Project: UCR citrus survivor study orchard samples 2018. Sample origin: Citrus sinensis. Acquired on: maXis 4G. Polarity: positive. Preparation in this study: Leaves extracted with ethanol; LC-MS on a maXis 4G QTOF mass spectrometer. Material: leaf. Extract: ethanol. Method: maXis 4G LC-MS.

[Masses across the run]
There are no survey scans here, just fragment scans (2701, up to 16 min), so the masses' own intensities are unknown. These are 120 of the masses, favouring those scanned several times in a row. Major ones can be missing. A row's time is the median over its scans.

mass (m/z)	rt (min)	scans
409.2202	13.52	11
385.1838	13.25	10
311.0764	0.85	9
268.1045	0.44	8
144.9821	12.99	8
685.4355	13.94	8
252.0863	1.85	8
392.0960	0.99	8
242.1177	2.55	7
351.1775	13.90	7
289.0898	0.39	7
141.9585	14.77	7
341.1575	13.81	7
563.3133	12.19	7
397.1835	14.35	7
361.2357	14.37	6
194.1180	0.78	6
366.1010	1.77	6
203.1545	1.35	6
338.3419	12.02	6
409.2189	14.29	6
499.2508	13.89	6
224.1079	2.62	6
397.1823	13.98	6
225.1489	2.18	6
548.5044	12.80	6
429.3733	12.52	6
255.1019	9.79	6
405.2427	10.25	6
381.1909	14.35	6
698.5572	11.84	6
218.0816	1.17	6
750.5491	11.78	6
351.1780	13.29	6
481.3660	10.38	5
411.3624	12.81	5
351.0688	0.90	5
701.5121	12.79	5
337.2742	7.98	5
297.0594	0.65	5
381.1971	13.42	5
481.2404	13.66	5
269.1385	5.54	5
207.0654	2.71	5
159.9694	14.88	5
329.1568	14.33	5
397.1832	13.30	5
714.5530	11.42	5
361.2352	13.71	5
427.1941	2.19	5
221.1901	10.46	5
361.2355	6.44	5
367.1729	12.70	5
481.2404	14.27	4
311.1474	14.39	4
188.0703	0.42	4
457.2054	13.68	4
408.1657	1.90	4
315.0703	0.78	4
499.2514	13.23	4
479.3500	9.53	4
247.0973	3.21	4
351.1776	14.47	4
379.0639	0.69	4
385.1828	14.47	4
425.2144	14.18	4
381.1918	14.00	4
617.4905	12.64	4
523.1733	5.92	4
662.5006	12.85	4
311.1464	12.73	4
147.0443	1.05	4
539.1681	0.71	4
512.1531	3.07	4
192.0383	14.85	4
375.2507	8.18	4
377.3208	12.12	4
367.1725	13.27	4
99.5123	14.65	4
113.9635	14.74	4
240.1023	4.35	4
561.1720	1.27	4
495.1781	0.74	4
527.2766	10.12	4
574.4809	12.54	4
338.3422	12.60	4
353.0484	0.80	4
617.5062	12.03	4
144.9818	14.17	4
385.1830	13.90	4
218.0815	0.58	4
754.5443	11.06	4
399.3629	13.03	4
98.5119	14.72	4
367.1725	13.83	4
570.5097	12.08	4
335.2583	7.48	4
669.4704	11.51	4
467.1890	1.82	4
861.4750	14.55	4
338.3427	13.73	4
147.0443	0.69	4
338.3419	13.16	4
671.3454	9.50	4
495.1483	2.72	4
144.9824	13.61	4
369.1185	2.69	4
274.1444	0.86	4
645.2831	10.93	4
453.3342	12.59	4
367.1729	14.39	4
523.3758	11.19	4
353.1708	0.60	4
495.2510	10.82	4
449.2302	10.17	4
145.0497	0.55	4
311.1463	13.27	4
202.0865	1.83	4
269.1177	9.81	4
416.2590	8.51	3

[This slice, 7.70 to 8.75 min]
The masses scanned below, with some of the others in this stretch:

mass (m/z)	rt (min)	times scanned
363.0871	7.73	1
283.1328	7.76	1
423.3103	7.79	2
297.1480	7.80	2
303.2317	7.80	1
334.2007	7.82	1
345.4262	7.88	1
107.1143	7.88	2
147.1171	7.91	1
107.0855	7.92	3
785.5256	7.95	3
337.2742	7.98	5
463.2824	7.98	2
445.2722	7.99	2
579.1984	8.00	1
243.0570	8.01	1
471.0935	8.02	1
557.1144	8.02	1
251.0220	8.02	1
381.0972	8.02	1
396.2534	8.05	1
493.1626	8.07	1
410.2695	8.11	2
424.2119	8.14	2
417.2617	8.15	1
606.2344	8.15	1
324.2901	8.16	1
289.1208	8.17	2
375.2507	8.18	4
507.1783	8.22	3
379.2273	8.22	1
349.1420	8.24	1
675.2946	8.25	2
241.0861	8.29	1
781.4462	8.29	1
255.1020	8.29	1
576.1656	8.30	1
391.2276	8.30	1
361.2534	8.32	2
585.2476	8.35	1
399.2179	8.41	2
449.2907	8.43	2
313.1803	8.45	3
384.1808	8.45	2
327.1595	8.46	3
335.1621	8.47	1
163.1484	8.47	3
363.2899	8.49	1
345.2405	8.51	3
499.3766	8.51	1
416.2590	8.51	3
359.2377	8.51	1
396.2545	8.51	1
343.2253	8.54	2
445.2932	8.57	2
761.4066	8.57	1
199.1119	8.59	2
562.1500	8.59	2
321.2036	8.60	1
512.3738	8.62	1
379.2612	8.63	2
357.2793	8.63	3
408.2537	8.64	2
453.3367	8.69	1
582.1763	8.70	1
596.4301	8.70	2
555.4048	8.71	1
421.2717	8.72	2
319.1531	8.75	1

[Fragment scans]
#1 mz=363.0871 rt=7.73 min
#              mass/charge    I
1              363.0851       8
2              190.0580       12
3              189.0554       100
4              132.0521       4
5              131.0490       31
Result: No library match. Formula: undetermined.

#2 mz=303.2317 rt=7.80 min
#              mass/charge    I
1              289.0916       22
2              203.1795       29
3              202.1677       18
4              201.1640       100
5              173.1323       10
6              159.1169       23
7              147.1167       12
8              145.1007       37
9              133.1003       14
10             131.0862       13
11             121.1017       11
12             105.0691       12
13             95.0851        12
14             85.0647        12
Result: Ion formula C20H31O2+; adduct and structure open. Likely class: Prenol lipids.
Peak assignments: 85.0647 C5H9O+; 95.0851 C7H11+; 105.0691 C8H9+; 121.1017 C9H13+; 131.0862 C10H11+; 133.1003 C10H13+; 145.1007 C11H13+; 147.1167 C11H15+; 159.1169 C12H15+; 173.1323 C13H17+; 201.1640 C15H21+; 203.1795 C15H23+

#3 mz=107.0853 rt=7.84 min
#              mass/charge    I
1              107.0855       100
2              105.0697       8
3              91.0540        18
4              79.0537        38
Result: Ion formula C8H11+; adduct and structure open.
Peak assignments: 79.0537 C6H7+ loss of C2H4; 91.0540 C7H7+ loss of CH4; 107.0855 C8H11+ (precursor)

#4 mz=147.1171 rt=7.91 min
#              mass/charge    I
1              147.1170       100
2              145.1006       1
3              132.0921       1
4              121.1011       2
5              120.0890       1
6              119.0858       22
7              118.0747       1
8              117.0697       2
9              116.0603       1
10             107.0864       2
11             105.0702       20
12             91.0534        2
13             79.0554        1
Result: Ion formula C11H15+; adduct and structure open.
Peak assignments: 91.0534 C7H7+ loss of C4H8; 105.0702 C8H9+ loss of C3H6; 107.0864 C8H11+ loss of C3H4; 117.0697 C9H9+ loss of C2H6; 119.0858 C9H11+ loss of C2H4; 121.1011 C9H13+ loss of C2H2; 147.1170 C11H15+ (precursor)

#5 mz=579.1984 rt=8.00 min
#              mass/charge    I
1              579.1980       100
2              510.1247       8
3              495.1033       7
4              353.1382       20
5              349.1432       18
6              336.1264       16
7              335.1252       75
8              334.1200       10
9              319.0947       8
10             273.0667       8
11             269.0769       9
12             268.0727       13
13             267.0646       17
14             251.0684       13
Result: Ion C33H32NaO8+, likely [M+Na]+ of C33H32O8; structure open.
Chance of each structure for C33H32O8 [M+Na]+: 0.09 C=CC(C)(C)c1c2c(c(OC3c4c(ccc5ccc(=O)oc45)OC(C)(C)C3O)c3ccc(=O)oc13)C=CC(C)(C)O2; 0.03 C=CC(C)(C)c1c2c(cc3ccc(=O)oc13)C(OC1c3c(ccc4ccc(=O)oc34)OC(C)(C)C1O)=CC(C)(C)O2; 0.88 none of these
Peak assignments: 251.0684 C14H12NaO3+; 267.0646 C16H11O4+; 268.0727 C16H12O4+•; 319.0947 C18H16NaO4+; 334.1200 C21H18O4+•; 335.1252 C19H20NaO4+; 349.1432 C22H21O4+; 353.1382 C21H21O5+; 495.1033 C27H20NaO8+ loss of C6H12; 579.1980 C33H32NaO8+ (precursor)

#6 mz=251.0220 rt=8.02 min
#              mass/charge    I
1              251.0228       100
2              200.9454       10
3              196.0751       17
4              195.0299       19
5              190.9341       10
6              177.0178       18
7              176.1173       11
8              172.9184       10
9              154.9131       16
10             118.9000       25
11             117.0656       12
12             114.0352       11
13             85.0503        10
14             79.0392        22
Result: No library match. Formula: undetermined. By mass alone: 79.0392 C2H7O3+.

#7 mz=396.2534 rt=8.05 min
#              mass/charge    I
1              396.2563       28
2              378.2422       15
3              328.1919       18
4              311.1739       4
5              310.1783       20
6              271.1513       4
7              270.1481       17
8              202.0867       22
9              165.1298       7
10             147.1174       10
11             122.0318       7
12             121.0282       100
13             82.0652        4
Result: Ion C25H34NO3+, likely [M+H]+ of C25H33NO3; structure open.
Peak assignments: 82.0652 C5H8N+; 121.0282 C7H5O2+; 147.1174 C11H15+; 202.0867 C12H12NO2+; 270.1481 C17H20NO2+; 328.1919 C20H26NO3+ loss of C5H8; 378.2422 C25H32NO2+ loss of H2O; 396.2563 C25H34NO3+ (precursor)

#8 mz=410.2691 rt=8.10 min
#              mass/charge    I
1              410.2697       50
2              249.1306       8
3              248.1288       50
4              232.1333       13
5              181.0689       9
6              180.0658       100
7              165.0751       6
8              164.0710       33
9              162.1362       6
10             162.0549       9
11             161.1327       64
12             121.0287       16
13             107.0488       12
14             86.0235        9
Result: Level 4: C26H35NO3 | [M+H]+.
Peak assignments: 86.0235 C3H4NO2+; 107.0488 C7H7O+; 121.0287 C7H5O2+; 161.1327 C12H17+; 162.0549 C9H8NO2+; 164.0710 C9H10NO2+; 180.0658 C9H10NO3+; 232.1333 C14H18NO2+; 248.1288 C14H18NO3+; 410.2697 C26H36NO3+ (precursor)

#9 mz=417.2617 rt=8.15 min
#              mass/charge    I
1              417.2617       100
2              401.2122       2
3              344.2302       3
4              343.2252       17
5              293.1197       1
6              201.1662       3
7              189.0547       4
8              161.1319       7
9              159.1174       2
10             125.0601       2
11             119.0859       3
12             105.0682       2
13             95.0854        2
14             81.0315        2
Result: Ion C23H38NaO5+, likely [M+Na]+ of C23H38O5; structure open. Likely class: Prenol lipids.
Peak assignments: 81.0315 C3H6NaO+; 95.0854 C7H11+; 119.0859 C9H11+; 125.0601 C7H9O2+; 159.1174 C12H15+; 161.1319 C12H17+; 189.0547 C11H9O3+; 417.2617 C23H38NaO5+ (precursor)

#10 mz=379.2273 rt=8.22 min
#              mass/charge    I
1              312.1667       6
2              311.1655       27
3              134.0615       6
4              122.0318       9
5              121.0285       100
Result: Best ion formula, uncertain: C25H31O3+. This ion alone may not settle the call.
Peak assignments: 121.0285 C7H5O2+; 311.1655 C20H23O3+ loss of C5H8

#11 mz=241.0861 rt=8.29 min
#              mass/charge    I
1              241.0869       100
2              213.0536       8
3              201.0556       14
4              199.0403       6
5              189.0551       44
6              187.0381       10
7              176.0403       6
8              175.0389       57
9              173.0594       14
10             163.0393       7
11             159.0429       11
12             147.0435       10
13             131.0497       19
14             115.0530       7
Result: Ion formula C15H13O3+; adduct and structure open. Likely class: Coumarins and derivatives.
Peak assignments: 131.0497 C9H7O+; 147.0435 C9H7O2+ loss of C6H6O; 163.0393 C9H7O3+ loss of C6H6; 173.0594 C11H9O2+ loss of C4H4O; 175.0389 C10H7O3+ loss of C5H6; 187.0381 C11H7O3+ loss of C4H6; 189.0551 C11H9O3+ loss of C4H4; 201.0556 C12H9O3+ loss of C3H4; 213.0536 C13H9O3+ loss of C2H4; 241.0869 C15H13O3+ (precursor)

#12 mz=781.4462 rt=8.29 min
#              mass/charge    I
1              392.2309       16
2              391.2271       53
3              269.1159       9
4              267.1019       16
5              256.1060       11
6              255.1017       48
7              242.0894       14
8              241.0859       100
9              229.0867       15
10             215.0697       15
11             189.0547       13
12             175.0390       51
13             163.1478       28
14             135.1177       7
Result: The ion at 391.2271 would be the monomer if this is a proton-bound dimer. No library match. Formula: undetermined. By mass alone: 163.1478 C12H19+, 135.1177 C10H15+.

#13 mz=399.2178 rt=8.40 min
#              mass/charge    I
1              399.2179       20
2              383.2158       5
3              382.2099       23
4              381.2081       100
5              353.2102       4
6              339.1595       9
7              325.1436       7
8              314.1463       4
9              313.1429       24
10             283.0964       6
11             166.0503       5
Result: Ion C24H31O5+, likely [M+H]+ of C24H30O5; structure open. Likely class: Coumarins and derivatives.
Peak assignments: 283.0964 C17H15O4+; 313.1429 C19H21O4+ loss of C5H10O; 325.1436 C20H21O4+ loss of C4H10O; 339.1595 C21H23O4+ loss of C3H8O; 353.2102 C23H29O3+ loss of CH2O2; 381.2081 C24H29O4+ loss of H2O; 399.2179 C24H31O5+ (precursor)

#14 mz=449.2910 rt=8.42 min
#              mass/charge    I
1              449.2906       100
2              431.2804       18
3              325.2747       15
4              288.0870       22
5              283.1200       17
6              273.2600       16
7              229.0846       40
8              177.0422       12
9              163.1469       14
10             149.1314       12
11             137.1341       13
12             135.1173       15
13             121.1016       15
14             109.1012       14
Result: Best ion formula, uncertain: C26H41O6+.

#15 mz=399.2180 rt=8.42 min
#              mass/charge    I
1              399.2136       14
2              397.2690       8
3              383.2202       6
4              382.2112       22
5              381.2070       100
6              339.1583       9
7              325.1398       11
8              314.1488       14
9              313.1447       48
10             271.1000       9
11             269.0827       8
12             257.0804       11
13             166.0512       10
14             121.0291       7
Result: Best ion formula, uncertain: C24H31O5+. This scan alone may not settle the call.
Peak assignments: 121.0291 C7H5O2+; 257.0804 C15H13O4+; 313.1447 C19H21O4+ loss of C5H10O; 339.1583 C21H23O4+ loss of C3H8O; 381.2070 C24H29O4+ loss of H2O; 399.2136 C24H31O5+ (precursor)

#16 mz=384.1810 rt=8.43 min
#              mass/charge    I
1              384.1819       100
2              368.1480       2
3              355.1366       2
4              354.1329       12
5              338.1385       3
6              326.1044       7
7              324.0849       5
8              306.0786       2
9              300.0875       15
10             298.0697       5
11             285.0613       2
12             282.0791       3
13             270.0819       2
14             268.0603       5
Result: Tentatively COc1ccc2c(=O)c3c(O)cc(OC)c(CC=C(C)C)c3n(C)c2c1OC or a related isomer (C22H25NO5, [M+H]+). Likely class: Quinolines and derivatives.
Chance of each structure for C22H25NO5 [M+H]+: 0.34 COc1ccc2c(=O)c3c(O)cc(OC)c(CC=C(C)C)c3n(C)c2c1OC; 0.66 none of these
Peak assignments: 268.0603 C15H10NO4+; 298.0697 C16H12NO5+ loss of C6H14; 300.0875 C16H14NO5+ loss of C6H12; 338.1385 C20H20NO4+ loss of C2H6O; 354.1329 C20H20NO5+ loss of C2H6; 368.1480 C21H22NO5+ loss of CH4; 384.1819 C22H26NO5+ (precursor)

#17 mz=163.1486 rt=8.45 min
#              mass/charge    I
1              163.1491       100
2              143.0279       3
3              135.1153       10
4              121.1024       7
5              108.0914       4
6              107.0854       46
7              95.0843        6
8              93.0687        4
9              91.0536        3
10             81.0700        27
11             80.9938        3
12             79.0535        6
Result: Ion formula C12H19+; adduct and structure open. This scan alone may not settle the call.
Peak assignments: 79.0535 C6H7+ loss of C6H12; 81.0700 C6H9+ loss of C6H10; 91.0536 C7H7+ loss of C5H12; 107.0854 C8H11+ loss of C4H8; 163.1491 C12H19+ (precursor)

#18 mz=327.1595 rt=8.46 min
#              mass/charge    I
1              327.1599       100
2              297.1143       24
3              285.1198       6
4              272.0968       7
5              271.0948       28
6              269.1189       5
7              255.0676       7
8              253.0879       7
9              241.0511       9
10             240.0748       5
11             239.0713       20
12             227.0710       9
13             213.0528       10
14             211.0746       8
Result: Ion C20H23O4+, likely [M+H]+ of C20H22O4; structure open.

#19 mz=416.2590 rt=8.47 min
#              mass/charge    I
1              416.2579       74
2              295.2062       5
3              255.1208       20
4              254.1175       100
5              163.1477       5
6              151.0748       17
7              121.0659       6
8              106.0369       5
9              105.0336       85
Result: Best ion formula, uncertain: C28H34NO2+.
Peak assignments: 105.0336 C7H5O+; 151.0748 C9H11O2+; 163.1477 C12H19+; 254.1175 C16H16NO2+; 295.2062 C21H27O+; 416.2579 C28H34NO2+ (precursor)

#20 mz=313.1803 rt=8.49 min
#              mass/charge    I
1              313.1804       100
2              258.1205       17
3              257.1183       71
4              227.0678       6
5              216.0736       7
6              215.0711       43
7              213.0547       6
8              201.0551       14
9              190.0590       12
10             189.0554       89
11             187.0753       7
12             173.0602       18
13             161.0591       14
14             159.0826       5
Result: Ion C20H25O3+, likely [M+H]+ of C20H24O3; structure open.
Peak assignments: 161.0591 C10H9O2+; 173.0602 C11H9O2+; 187.0753 C12H11O2+; 189.0554 C11H9O3+; 201.0551 C12H9O3+; 213.0547 C13H9O3+; 215.0711 C13H11O3+ loss of C7H14; 257.1183 C16H17O3+ loss of C4H8; 313.1804 C20H25O3+ (precursor)

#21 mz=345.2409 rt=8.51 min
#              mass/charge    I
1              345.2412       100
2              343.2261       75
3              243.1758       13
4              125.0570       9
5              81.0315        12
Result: Ion C20H34NaO3+, likely [M+Na]+ of C20H34O3; structure open.

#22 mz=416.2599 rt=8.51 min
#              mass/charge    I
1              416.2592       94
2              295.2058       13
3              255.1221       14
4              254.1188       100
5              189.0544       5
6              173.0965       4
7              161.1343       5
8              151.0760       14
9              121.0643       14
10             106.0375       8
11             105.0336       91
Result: Best ion formula, uncertain: C28H34NO2+.
Peak assignments: 105.0336 C7H5O+; 121.0643 C8H9O+; 151.0760 C9H11O2+; 173.0965 C12H13O+; 254.1188 C16H16NO2+; 295.2058 C21H27O+; 416.2592 C28H34NO2+ (precursor)

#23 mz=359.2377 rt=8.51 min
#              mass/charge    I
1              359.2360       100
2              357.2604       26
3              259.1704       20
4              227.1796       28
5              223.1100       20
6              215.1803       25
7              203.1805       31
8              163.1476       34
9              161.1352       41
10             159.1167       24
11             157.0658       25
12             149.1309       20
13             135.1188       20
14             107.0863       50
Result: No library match. Formula: undetermined. By mass alone: 163.1476 C12H19+, 159.1167 C12H15+, 107.0863 C8H11+.

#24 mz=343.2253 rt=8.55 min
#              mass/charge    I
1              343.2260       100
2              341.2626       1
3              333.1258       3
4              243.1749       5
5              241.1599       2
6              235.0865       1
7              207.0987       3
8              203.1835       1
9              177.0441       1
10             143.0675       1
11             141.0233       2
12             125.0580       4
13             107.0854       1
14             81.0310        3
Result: Best ion formula, uncertain: C20H32NaO3+.

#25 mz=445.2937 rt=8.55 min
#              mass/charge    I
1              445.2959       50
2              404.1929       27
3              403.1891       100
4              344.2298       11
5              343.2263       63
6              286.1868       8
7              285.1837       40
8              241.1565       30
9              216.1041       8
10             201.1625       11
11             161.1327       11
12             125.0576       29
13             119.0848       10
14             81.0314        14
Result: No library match. Formula: undetermined. By mass alone: 161.1327 C12H17+, 119.0848 C9H11+.

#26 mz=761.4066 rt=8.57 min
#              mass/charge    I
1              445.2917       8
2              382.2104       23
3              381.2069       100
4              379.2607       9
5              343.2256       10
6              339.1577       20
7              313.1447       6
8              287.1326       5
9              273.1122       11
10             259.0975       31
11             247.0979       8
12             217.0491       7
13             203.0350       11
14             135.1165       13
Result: Ion formula C48H57O8+; adduct and structure open.
Peak assignments: 135.1165 C10H15+; 203.0350 C11H7O4+; 217.0491 C12H9O4+; 259.0975 C15H15O4+; 273.1122 C16H17O4+; 313.1447 C19H21O4+; 339.1577 C21H23O4+; 343.2256 C22H31O3+; 381.2069 C24H29O4+

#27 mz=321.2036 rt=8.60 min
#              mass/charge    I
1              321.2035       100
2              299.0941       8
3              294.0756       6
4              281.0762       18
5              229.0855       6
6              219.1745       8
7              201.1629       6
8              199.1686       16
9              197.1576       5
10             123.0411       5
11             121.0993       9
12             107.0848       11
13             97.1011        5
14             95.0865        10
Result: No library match. Formula: undetermined. By mass alone: 107.0848 C8H11+, 97.1011 C7H13+.

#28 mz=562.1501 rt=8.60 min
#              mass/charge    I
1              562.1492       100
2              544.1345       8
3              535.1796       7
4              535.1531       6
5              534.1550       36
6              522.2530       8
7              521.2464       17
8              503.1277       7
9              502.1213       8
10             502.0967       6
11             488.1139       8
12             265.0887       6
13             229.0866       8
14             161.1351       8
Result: Best ion formula, uncertain: C33H24NO8+. This scan alone may not settle the call.

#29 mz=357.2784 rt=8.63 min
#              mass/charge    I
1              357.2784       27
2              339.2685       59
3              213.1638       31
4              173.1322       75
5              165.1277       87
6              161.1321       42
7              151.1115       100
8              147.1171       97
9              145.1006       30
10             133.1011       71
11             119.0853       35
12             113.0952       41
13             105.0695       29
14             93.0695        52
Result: Ion formula C24H37O2+; adduct and structure open.
Peak assignments: 93.0695 C7H9+; 105.0695 C8H9+; 113.0952 C7H13O+; 119.0853 C9H11+; 133.1011 C10H13+; 145.1006 C11H13+; 147.1171 C11H15+; 151.1115 C10H15O+; 161.1321 C12H17+; 165.1277 C11H17O+; 173.1322 C13H17+; 213.1638 C16H21+; 339.2685 C24H35O+ loss of H2O; 357.2784 C24H37O2+ (precursor)

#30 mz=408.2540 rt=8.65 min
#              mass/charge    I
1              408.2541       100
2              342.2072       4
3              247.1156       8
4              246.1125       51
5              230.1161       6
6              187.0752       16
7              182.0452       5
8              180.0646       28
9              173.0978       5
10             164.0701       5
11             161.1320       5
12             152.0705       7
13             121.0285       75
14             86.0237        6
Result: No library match. Formula: undetermined. By mass alone: 161.1320 C12H17+, 86.0237 C3H4NO2+.

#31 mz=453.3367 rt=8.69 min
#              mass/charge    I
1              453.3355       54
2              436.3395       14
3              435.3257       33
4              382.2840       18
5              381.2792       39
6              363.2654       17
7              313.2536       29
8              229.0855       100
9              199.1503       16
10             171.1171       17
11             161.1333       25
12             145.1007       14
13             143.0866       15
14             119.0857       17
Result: Ion formula C30H45O3+; adduct and structure open.
Peak assignments: 119.0857 C9H11+; 145.1007 C11H13+; 161.1333 C12H17+; 171.1171 C13H15+; 229.0855 C14H13O3+; 313.2536 C22H33O+; 381.2792 C26H37O2+ loss of C4H8O; 435.3257 C30H43O2+ loss of H2O; 453.3355 C30H45O3+ (precursor)

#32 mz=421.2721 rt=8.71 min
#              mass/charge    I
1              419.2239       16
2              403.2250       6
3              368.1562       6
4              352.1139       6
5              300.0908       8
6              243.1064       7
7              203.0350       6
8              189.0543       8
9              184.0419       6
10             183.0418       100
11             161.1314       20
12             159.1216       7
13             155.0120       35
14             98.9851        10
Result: Best ion formula, uncertain: C21H42O6P+. This scan alone may not settle the call.
Chance of each structure for C21H41O6P [M+H]+: 0.15 CCCCCCCCCCCCCCCC(=O)OC=CCOP(=O)(O)OCC; 0.09 CCCCCCCC=CCCCCCCCCC1OCC(COP(=O)(O)O)O1; 0.08 CPA(18:0/0:0), CCCCCCCCCCCCCCCCCC(=O)OCC1COP(=O)(O)O1; 0.05 CCCCCCCCC=CCCCCCCCC1OCC(COP(=O)(O)O)O1; 0.63 none of these
Peak assignments: 98.9851 H4O4P+; 183.0418 C5H12O5P+

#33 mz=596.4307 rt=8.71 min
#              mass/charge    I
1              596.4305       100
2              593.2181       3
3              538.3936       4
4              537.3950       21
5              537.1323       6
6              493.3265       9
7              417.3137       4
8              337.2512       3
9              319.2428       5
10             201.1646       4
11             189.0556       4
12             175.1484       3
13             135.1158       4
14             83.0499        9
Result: Best ion formula, uncertain: C37H58NO5+. This ion alone may not settle the call.
Peak assignments: 83.0499 C5H7O+; 175.1484 C13H19+; 189.0556 C11H9O3+; 201.1646 C15H21+; 319.2428 C24H31+; 337.2512 C24H33O+; 417.3137 C30H41O+; 537.3950 C35H53O4+ loss of C2H5NO; 596.4305 C37H58NO5+ (precursor)

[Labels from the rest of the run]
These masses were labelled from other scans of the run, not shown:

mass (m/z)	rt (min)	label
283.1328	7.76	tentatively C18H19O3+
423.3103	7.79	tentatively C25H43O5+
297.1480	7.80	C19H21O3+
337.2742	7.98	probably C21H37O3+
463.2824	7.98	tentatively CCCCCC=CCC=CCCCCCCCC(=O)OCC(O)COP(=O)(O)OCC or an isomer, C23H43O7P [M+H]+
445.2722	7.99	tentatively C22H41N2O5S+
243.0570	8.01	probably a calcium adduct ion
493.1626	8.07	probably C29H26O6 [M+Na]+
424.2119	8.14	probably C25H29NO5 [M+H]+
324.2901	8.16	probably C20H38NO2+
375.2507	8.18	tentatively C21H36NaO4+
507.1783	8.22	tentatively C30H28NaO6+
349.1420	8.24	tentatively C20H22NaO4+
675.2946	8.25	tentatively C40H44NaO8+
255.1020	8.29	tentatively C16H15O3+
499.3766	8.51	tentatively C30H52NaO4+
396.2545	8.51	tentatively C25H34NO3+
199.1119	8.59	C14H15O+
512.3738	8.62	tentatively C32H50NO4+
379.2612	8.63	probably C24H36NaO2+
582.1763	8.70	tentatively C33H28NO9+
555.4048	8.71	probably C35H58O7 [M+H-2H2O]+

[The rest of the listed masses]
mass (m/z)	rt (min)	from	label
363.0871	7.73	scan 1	no label
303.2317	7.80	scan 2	C20H31O2+
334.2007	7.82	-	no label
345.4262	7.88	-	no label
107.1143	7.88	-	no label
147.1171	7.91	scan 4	C11H15+
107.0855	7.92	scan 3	C8H11+
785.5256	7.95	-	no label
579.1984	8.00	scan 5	probably C33H32O8 [M+Na]+
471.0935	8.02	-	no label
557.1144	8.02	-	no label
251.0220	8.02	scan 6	no label
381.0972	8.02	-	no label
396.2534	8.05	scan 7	probably C25H33NO3 [M+H]+
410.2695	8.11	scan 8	probably C26H35NO3 [M+H]+
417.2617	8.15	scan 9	probably C23H38O5 [M+Na]+
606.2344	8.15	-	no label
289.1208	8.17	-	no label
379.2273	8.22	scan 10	tentatively C25H31O3+
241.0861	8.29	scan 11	C15H13O3+
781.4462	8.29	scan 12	no label
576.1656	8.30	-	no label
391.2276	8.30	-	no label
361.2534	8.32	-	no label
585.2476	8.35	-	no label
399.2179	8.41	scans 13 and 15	probably C24H30O5 [M+H]+
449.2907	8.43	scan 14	tentatively C26H41O6+
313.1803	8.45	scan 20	probably C20H24O3 [M+H]+
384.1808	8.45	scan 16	tentatively COc1ccc2c(=O)c3c(O)cc(OC)c(CC=C(C)C)c3n(C)c2c1OC or an isomer, C22H25NO5 [M+H]+
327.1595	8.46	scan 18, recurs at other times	probably C20H22O4 [M+H]+ (perhaps background, or a peak's tail)
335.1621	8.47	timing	probably [M+Na]+ of the molecule that gives 313.1803 (C20H24O3)
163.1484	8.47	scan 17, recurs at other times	probably C12H19+ (perhaps background, or a peak's tail)
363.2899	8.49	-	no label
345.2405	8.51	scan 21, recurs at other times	probably C20H34O3 [M+Na]+ (perhaps background, or a peak's tail)
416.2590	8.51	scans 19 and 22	tentatively C28H34NO2+
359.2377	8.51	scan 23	no label
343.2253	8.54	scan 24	tentatively C20H32NaO3+
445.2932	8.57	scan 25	no label
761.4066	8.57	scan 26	C48H57O8+
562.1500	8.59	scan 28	tentatively C33H24NO8+
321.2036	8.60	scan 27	no label
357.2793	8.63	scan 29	C24H37O2+
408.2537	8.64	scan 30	no label
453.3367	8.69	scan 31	C30H45O3+
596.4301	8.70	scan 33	tentatively C37H58NO5+
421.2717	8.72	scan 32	tentatively C21H42O6P+
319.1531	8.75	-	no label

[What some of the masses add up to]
- At 8.45 min, 2 masses probably come from one molecule, C20H24O3: 313.1803 [M+H]+ and 335.1621 [M+Na]+.